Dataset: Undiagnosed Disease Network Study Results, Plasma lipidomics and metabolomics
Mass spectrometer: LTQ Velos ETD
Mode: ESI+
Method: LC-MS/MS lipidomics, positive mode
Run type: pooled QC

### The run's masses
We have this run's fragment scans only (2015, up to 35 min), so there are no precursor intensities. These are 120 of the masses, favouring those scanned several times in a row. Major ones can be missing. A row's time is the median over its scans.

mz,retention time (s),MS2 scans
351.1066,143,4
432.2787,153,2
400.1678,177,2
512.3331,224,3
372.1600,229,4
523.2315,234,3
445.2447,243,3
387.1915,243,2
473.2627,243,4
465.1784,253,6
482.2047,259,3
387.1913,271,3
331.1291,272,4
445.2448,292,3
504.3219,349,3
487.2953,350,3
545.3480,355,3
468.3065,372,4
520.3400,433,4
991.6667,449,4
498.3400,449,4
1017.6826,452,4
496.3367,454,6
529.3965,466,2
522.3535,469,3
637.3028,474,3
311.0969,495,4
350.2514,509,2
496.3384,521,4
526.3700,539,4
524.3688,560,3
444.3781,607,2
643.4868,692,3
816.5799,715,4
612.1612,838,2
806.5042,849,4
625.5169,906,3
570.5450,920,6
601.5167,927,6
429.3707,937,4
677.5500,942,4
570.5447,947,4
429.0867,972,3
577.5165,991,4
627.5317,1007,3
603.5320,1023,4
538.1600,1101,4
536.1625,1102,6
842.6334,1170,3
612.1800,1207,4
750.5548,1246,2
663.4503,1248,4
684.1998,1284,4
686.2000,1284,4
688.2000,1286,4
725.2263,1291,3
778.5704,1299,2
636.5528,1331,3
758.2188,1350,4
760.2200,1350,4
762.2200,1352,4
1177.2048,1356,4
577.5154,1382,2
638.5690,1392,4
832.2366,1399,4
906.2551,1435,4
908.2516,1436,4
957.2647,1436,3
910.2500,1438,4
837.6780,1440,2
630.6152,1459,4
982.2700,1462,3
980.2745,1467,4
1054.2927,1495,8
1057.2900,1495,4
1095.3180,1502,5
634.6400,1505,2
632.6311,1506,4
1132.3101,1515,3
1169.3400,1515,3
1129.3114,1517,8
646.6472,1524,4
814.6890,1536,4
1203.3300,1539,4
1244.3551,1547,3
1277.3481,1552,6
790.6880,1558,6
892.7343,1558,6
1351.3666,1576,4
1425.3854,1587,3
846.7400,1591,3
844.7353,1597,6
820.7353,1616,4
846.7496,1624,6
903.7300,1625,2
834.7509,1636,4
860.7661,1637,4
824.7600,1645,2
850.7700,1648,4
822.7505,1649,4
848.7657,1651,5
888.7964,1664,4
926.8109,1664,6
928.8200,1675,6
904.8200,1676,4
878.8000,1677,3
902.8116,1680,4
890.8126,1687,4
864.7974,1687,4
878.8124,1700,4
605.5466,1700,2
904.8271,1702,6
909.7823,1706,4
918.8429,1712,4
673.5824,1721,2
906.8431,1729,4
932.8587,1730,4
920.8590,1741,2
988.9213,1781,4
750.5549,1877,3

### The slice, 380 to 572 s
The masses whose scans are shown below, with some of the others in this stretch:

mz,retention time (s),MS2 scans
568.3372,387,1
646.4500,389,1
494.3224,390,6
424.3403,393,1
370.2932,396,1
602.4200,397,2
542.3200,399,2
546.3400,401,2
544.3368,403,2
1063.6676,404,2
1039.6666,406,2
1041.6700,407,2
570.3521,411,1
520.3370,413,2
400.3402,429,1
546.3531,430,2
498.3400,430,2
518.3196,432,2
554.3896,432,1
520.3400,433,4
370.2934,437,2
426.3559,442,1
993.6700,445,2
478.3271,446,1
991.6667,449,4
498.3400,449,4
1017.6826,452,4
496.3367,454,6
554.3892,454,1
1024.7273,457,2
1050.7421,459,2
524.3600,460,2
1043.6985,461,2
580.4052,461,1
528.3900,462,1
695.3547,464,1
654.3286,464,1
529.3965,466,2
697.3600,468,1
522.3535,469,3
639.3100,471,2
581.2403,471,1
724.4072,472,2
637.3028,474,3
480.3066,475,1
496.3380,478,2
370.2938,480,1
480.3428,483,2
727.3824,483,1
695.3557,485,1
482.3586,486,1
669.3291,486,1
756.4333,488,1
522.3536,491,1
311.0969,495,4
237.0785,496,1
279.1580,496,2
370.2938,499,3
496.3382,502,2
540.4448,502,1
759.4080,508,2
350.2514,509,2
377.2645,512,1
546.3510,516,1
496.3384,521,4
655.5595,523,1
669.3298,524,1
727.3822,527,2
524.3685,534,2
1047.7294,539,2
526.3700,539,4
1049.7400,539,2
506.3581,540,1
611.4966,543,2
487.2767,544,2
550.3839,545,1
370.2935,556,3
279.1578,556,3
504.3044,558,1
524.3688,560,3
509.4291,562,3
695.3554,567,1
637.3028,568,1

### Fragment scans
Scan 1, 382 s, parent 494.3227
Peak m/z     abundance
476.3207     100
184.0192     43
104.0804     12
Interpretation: Tentative composition C24H49NO7P+. A better scan would help confirm this. Some main peaks are unassigned, so the spectrum may be mixed.

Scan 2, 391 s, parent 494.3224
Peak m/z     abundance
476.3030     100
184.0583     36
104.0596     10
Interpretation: Tentative composition C24H49NO7P+. A better scan would help confirm this. Some main peaks are unassigned, so the spectrum may be mixed.

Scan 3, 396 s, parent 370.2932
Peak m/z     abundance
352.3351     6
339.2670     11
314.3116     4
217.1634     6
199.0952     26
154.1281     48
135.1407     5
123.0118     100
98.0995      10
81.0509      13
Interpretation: Tentative composition C21H40NO4+. Some main peaks are unassigned, so the spectrum may be mixed.

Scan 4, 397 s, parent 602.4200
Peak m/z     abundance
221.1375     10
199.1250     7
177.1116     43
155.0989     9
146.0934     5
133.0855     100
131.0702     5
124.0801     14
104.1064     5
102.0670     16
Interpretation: Low-mass fragments fit 133.0855 C6H13O3+, 131.0702 C6H11O3+. Often a marker: 133.0855 (polyethylene glycol unit); isomers are possible.

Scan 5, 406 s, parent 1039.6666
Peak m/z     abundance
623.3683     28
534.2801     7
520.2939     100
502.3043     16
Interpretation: Tentative composition C52H101N2O14P2+. A better scan would help confirm this. Some main peaks are unassigned, so the spectrum may be mixed.

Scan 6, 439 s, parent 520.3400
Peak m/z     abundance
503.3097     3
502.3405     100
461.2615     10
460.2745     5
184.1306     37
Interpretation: Tentative composition C26H51NO7P+. A better scan would help confirm this. Some main peaks are unassigned, so the spectrum may be mixed.

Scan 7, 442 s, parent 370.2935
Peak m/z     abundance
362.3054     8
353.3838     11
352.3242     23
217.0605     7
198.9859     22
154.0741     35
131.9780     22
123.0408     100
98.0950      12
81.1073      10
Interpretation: Tentative composition C21H40NO4+. Some main peaks are unassigned, so the spectrum may be mixed.

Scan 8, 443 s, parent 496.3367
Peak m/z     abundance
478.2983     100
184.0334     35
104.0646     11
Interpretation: Tentative composition C24H51NO7P+. Another ion of the same compound would help confirm this. Some main peaks are unassigned, so the spectrum may be mixed.

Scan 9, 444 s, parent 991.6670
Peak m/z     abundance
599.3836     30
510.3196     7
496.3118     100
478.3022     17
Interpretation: The ion is C48H101N2O14P2+. A better scan would help confirm this.
Peak assignments:
  599.3836: C29H61O8P2+

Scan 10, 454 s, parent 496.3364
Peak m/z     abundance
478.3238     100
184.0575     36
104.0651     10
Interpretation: The ion is C24H51NO7P+. May be an in-source fragment.

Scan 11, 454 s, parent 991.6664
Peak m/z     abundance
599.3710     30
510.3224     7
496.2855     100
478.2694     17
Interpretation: The ion is C48H101N2O14P2+. A better scan would help confirm this.

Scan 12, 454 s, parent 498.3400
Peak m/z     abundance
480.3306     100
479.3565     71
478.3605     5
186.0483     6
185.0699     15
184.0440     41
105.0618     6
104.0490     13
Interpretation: Precursor loses H2O to 480.3306. Low-mass fragments fit 104.0490 C7H6N+.

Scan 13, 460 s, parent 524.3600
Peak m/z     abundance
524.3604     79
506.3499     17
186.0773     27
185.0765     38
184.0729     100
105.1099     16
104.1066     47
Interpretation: The ion is C26H53NO7P+. The selected precursor is its M+2 isotope peak.

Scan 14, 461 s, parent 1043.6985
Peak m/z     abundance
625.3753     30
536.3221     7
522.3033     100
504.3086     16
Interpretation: The ion is C52H105N2O14P2+. A better scan would help confirm this. Some main peaks are unassigned, so the spectrum may be mixed.

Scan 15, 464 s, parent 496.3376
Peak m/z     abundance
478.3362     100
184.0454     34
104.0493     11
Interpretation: Tentative composition C24H51NO7P+. Some main peaks are unassigned, so the spectrum may be mixed.

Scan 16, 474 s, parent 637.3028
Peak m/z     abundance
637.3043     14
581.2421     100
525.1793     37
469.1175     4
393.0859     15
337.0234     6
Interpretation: Tentative composition C33H51O8P2+. Another ion of the same compound would help confirm this.
Peak assignments:
  637.3043: precursor
  581.2421: C29H43O8P2+ (loss of C4H8)
  525.1793: C25H35O8P2+
  393.0859: C15H23O8P2+
  337.0234: C11H15O8P2+

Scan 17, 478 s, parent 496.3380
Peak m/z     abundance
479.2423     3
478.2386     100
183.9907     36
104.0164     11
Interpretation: Tentative composition C24H51NO7P+. May be an in-source fragment. Some main peaks are unassigned, so the spectrum may be mixed.

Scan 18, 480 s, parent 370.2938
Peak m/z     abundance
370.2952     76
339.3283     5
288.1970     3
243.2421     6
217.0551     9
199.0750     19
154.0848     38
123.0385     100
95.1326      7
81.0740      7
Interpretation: Tentative composition C21H40NO4+. A better scan would help confirm this.

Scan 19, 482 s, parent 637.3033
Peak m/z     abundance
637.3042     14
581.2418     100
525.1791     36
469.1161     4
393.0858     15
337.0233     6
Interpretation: Tentative composition C33H51O8P2+. Another ion of the same compound would help confirm this.
Peak assignments:
  637.3042: precursor
  581.2418: C29H43O8P2+ (loss of C4H8)
  525.1791: C25H35O8P2+
  469.1161: C21H27O8P2+
  393.0858: C15H23O8P2+
  337.0233: C11H15O8P2+

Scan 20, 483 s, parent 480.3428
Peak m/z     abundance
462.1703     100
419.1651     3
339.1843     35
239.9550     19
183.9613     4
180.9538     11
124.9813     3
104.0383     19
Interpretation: The ion is C24H51NO6P+. A better scan would help confirm this. Some main peaks are unassigned, so the spectrum may be mixed.

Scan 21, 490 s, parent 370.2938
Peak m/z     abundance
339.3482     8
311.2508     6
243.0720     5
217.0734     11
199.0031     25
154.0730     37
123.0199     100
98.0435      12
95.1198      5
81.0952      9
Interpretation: Tentative composition C21H40NO4+. A better scan would help confirm this.

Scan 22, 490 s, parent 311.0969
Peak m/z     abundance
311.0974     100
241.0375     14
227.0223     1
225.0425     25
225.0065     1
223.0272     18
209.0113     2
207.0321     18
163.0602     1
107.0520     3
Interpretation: Reads as siloxane background ion.

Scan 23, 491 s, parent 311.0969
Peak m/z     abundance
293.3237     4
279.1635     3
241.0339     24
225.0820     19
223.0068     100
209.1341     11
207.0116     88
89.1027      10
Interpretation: Reads as siloxane background ion. A better scan would help confirm this.

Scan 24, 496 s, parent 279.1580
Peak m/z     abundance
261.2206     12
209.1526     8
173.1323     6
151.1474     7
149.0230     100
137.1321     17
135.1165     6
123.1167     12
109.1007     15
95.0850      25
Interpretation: Likely formula C16H22O4 ([M+H]+, ion C16H23O4+). Likely class: Benzene and substituted derivatives.
Peak assignments:
  209.1526: C13H21O2+ (loss of C3H2O2)
  173.1323: C13H17+
  151.1474: C11H19+
  149.0230: C8H5O3+
  137.1321: C10H17+
  135.1165: C10H15+
  123.1167: C9H15+
  109.1007: C8H13+
  95.0850: C7H11+

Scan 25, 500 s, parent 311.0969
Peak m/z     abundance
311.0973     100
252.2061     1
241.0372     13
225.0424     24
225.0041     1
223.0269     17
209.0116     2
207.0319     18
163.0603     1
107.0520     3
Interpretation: Reads as siloxane background ion.

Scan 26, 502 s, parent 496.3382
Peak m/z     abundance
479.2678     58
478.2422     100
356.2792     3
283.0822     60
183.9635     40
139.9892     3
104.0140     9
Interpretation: The ion is C24H51NO7P+. A better scan would help confirm this. Some main peaks are unassigned, so the spectrum may be mixed.

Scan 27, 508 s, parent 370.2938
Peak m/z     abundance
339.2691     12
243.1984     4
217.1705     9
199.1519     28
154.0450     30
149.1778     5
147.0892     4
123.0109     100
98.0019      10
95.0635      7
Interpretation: Tentative composition C21H40NO4+. A better scan would help confirm this. Some main peaks are unassigned, so the spectrum may be mixed.

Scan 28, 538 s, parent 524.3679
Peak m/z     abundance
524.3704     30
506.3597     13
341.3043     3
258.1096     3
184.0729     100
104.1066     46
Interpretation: [M+H]+ of LPC 18:0, C26H54NO7P (rule-based lipid annotation).
Peak assignments:
  524.3704: precursor
  506.3597: C26H53NO6P+ (loss of H2O)
  184.0729: C5H15NO4P+
  104.1066: C5H14NO+

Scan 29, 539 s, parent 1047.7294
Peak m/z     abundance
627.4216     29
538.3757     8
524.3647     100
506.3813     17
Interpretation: Comes out with scan 28, and together they fit one molecule, C26H54NO7P, as [M+H]+ there and [2M+H]+ here. The ion is then C52H109N2O14P2+.

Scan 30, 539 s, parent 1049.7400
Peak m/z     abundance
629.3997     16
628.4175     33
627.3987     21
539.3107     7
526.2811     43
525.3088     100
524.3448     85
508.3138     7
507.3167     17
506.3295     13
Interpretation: Tentative composition C52H109N2O14P2+. The selected precursor is its M+2 isotope peak.

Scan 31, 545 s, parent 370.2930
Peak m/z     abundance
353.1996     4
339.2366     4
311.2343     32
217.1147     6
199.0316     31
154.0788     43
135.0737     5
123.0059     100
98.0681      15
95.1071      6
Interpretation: Tentative composition C21H40NO4+.

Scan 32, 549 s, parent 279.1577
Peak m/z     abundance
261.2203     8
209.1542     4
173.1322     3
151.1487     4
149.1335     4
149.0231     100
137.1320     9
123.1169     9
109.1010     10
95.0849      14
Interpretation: Likely formula C16H22O4 ([M+H]+, ion C16H23O4+).
Peak assignments:
  149.0231: C8H5O3+
  137.1320: C10H17+
  123.1169: C9H15+
  109.1010: C8H13+
  95.0849: C7H11+

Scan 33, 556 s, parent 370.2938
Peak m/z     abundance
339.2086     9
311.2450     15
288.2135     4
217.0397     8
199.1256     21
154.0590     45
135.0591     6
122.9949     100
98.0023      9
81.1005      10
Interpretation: Tentative composition C21H40NO4+. A better scan would help confirm this.

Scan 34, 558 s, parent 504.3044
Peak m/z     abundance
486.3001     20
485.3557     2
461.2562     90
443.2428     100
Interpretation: Tentative composition C23H48NNaO7P+. A better scan would help confirm this.

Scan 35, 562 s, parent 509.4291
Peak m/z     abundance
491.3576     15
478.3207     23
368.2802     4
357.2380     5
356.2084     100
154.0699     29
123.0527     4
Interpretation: Tentative composition C30H57N2O4+. A better scan would help confirm this.

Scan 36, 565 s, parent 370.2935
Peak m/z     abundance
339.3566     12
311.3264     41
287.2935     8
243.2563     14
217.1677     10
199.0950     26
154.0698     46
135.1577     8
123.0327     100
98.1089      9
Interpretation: Tentative composition C21H40NO4+.

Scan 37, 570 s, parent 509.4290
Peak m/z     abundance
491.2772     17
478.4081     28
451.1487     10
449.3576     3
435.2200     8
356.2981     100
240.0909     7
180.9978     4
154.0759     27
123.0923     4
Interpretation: Tentative composition C30H57N2O4+. A better scan would help confirm this.

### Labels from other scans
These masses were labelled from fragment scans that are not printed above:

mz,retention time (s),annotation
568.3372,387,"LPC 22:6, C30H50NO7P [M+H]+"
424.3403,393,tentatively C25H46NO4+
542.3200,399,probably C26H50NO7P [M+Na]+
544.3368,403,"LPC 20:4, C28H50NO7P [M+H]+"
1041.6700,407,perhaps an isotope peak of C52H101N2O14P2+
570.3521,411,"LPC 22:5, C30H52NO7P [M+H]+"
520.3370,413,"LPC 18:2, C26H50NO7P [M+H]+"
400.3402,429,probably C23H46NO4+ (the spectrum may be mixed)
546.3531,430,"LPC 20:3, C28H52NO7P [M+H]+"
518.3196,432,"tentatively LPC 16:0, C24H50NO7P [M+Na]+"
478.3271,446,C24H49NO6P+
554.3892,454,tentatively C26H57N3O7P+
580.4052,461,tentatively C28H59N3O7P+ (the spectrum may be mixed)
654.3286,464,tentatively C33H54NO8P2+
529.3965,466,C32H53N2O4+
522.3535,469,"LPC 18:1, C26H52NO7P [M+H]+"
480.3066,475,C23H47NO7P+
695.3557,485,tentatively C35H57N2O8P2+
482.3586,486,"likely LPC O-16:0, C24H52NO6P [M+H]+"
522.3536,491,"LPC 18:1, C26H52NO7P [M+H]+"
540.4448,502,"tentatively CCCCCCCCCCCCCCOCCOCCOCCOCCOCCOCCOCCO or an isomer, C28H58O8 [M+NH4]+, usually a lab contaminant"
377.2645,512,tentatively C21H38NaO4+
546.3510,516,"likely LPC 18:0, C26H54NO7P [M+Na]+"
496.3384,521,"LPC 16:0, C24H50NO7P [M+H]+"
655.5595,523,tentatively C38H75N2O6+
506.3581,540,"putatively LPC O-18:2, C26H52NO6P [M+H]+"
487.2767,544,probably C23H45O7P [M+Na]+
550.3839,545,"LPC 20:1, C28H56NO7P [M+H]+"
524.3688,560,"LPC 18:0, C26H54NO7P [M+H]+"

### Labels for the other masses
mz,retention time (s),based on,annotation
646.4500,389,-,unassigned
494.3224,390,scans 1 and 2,tentatively C24H49NO7P+ (the spectrum may be mixed)
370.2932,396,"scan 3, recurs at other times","tentatively C21H40NO4+ (the spectrum may be mixed) (perhaps background, or a peak's tail)"
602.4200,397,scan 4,unassigned
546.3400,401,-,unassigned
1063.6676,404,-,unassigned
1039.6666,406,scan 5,tentatively C52H101N2O14P2+ (the spectrum may be mixed)
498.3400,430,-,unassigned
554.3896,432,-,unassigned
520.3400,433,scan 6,tentatively C26H51NO7P+ (the spectrum may be mixed)
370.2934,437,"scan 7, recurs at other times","tentatively C21H40NO4+ (the spectrum may be mixed) (perhaps background, or a peak's tail)"
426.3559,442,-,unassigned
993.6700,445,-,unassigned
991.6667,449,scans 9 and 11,probably C48H101N2O14P2+
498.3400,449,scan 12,unassigned
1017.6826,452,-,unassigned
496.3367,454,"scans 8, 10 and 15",tentatively C24H51NO7P+ (the spectrum may be mixed)
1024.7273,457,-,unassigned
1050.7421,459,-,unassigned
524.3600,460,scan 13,perhaps an isotope peak of C26H53NO7P+
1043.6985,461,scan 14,probably C52H105N2O14P2+ (the spectrum may be mixed)
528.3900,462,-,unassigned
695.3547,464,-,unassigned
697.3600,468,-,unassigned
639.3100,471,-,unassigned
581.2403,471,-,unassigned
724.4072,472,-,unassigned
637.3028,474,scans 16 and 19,tentatively C33H51O8P2+
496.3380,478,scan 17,tentatively C24H51NO7P+ (the spectrum may be mixed)
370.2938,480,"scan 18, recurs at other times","tentatively C21H40NO4+ (perhaps background, or a peak's tail)"
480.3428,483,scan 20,probably C24H51NO6P+ (the spectrum may be mixed)
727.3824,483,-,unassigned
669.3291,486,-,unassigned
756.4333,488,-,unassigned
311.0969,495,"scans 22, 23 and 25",probably a siloxane background ion
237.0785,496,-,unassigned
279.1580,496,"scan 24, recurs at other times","probably C16H22O4 [M+H]+ (perhaps background, or a peak's tail)"
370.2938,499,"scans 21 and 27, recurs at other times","tentatively C21H40NO4+ (perhaps background, or a peak's tail)"
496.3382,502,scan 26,probably C24H51NO7P+ (the spectrum may be mixed)
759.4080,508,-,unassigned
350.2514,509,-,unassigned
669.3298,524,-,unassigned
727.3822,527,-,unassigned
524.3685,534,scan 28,"LPC 18:0, C26H54NO7P [M+H]+"
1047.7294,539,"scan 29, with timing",probably [2M+H]+ of the molecule that gives 524.3685 (LPC 18:0)
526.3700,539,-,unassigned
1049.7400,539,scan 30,perhaps an isotope peak of C52H109N2O14P2+
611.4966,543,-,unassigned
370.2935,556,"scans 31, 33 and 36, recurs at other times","tentatively C21H40NO4+ (perhaps background, or a peak's tail)"
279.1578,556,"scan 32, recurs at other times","probably C16H22O4 [M+H]+ (perhaps background, or a peak's tail)"
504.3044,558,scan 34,tentatively C23H48NNaO7P+
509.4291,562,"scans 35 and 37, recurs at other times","tentatively C30H57N2O4+ (perhaps background, or a peak's tail)"
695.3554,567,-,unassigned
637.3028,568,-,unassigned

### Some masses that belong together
- At 534 s, 2 masses probably come from one molecule, LPC 18:0 (C26H54NO7P): 524.3685 [M+H]+ and 1047.7294 [2M+H]+.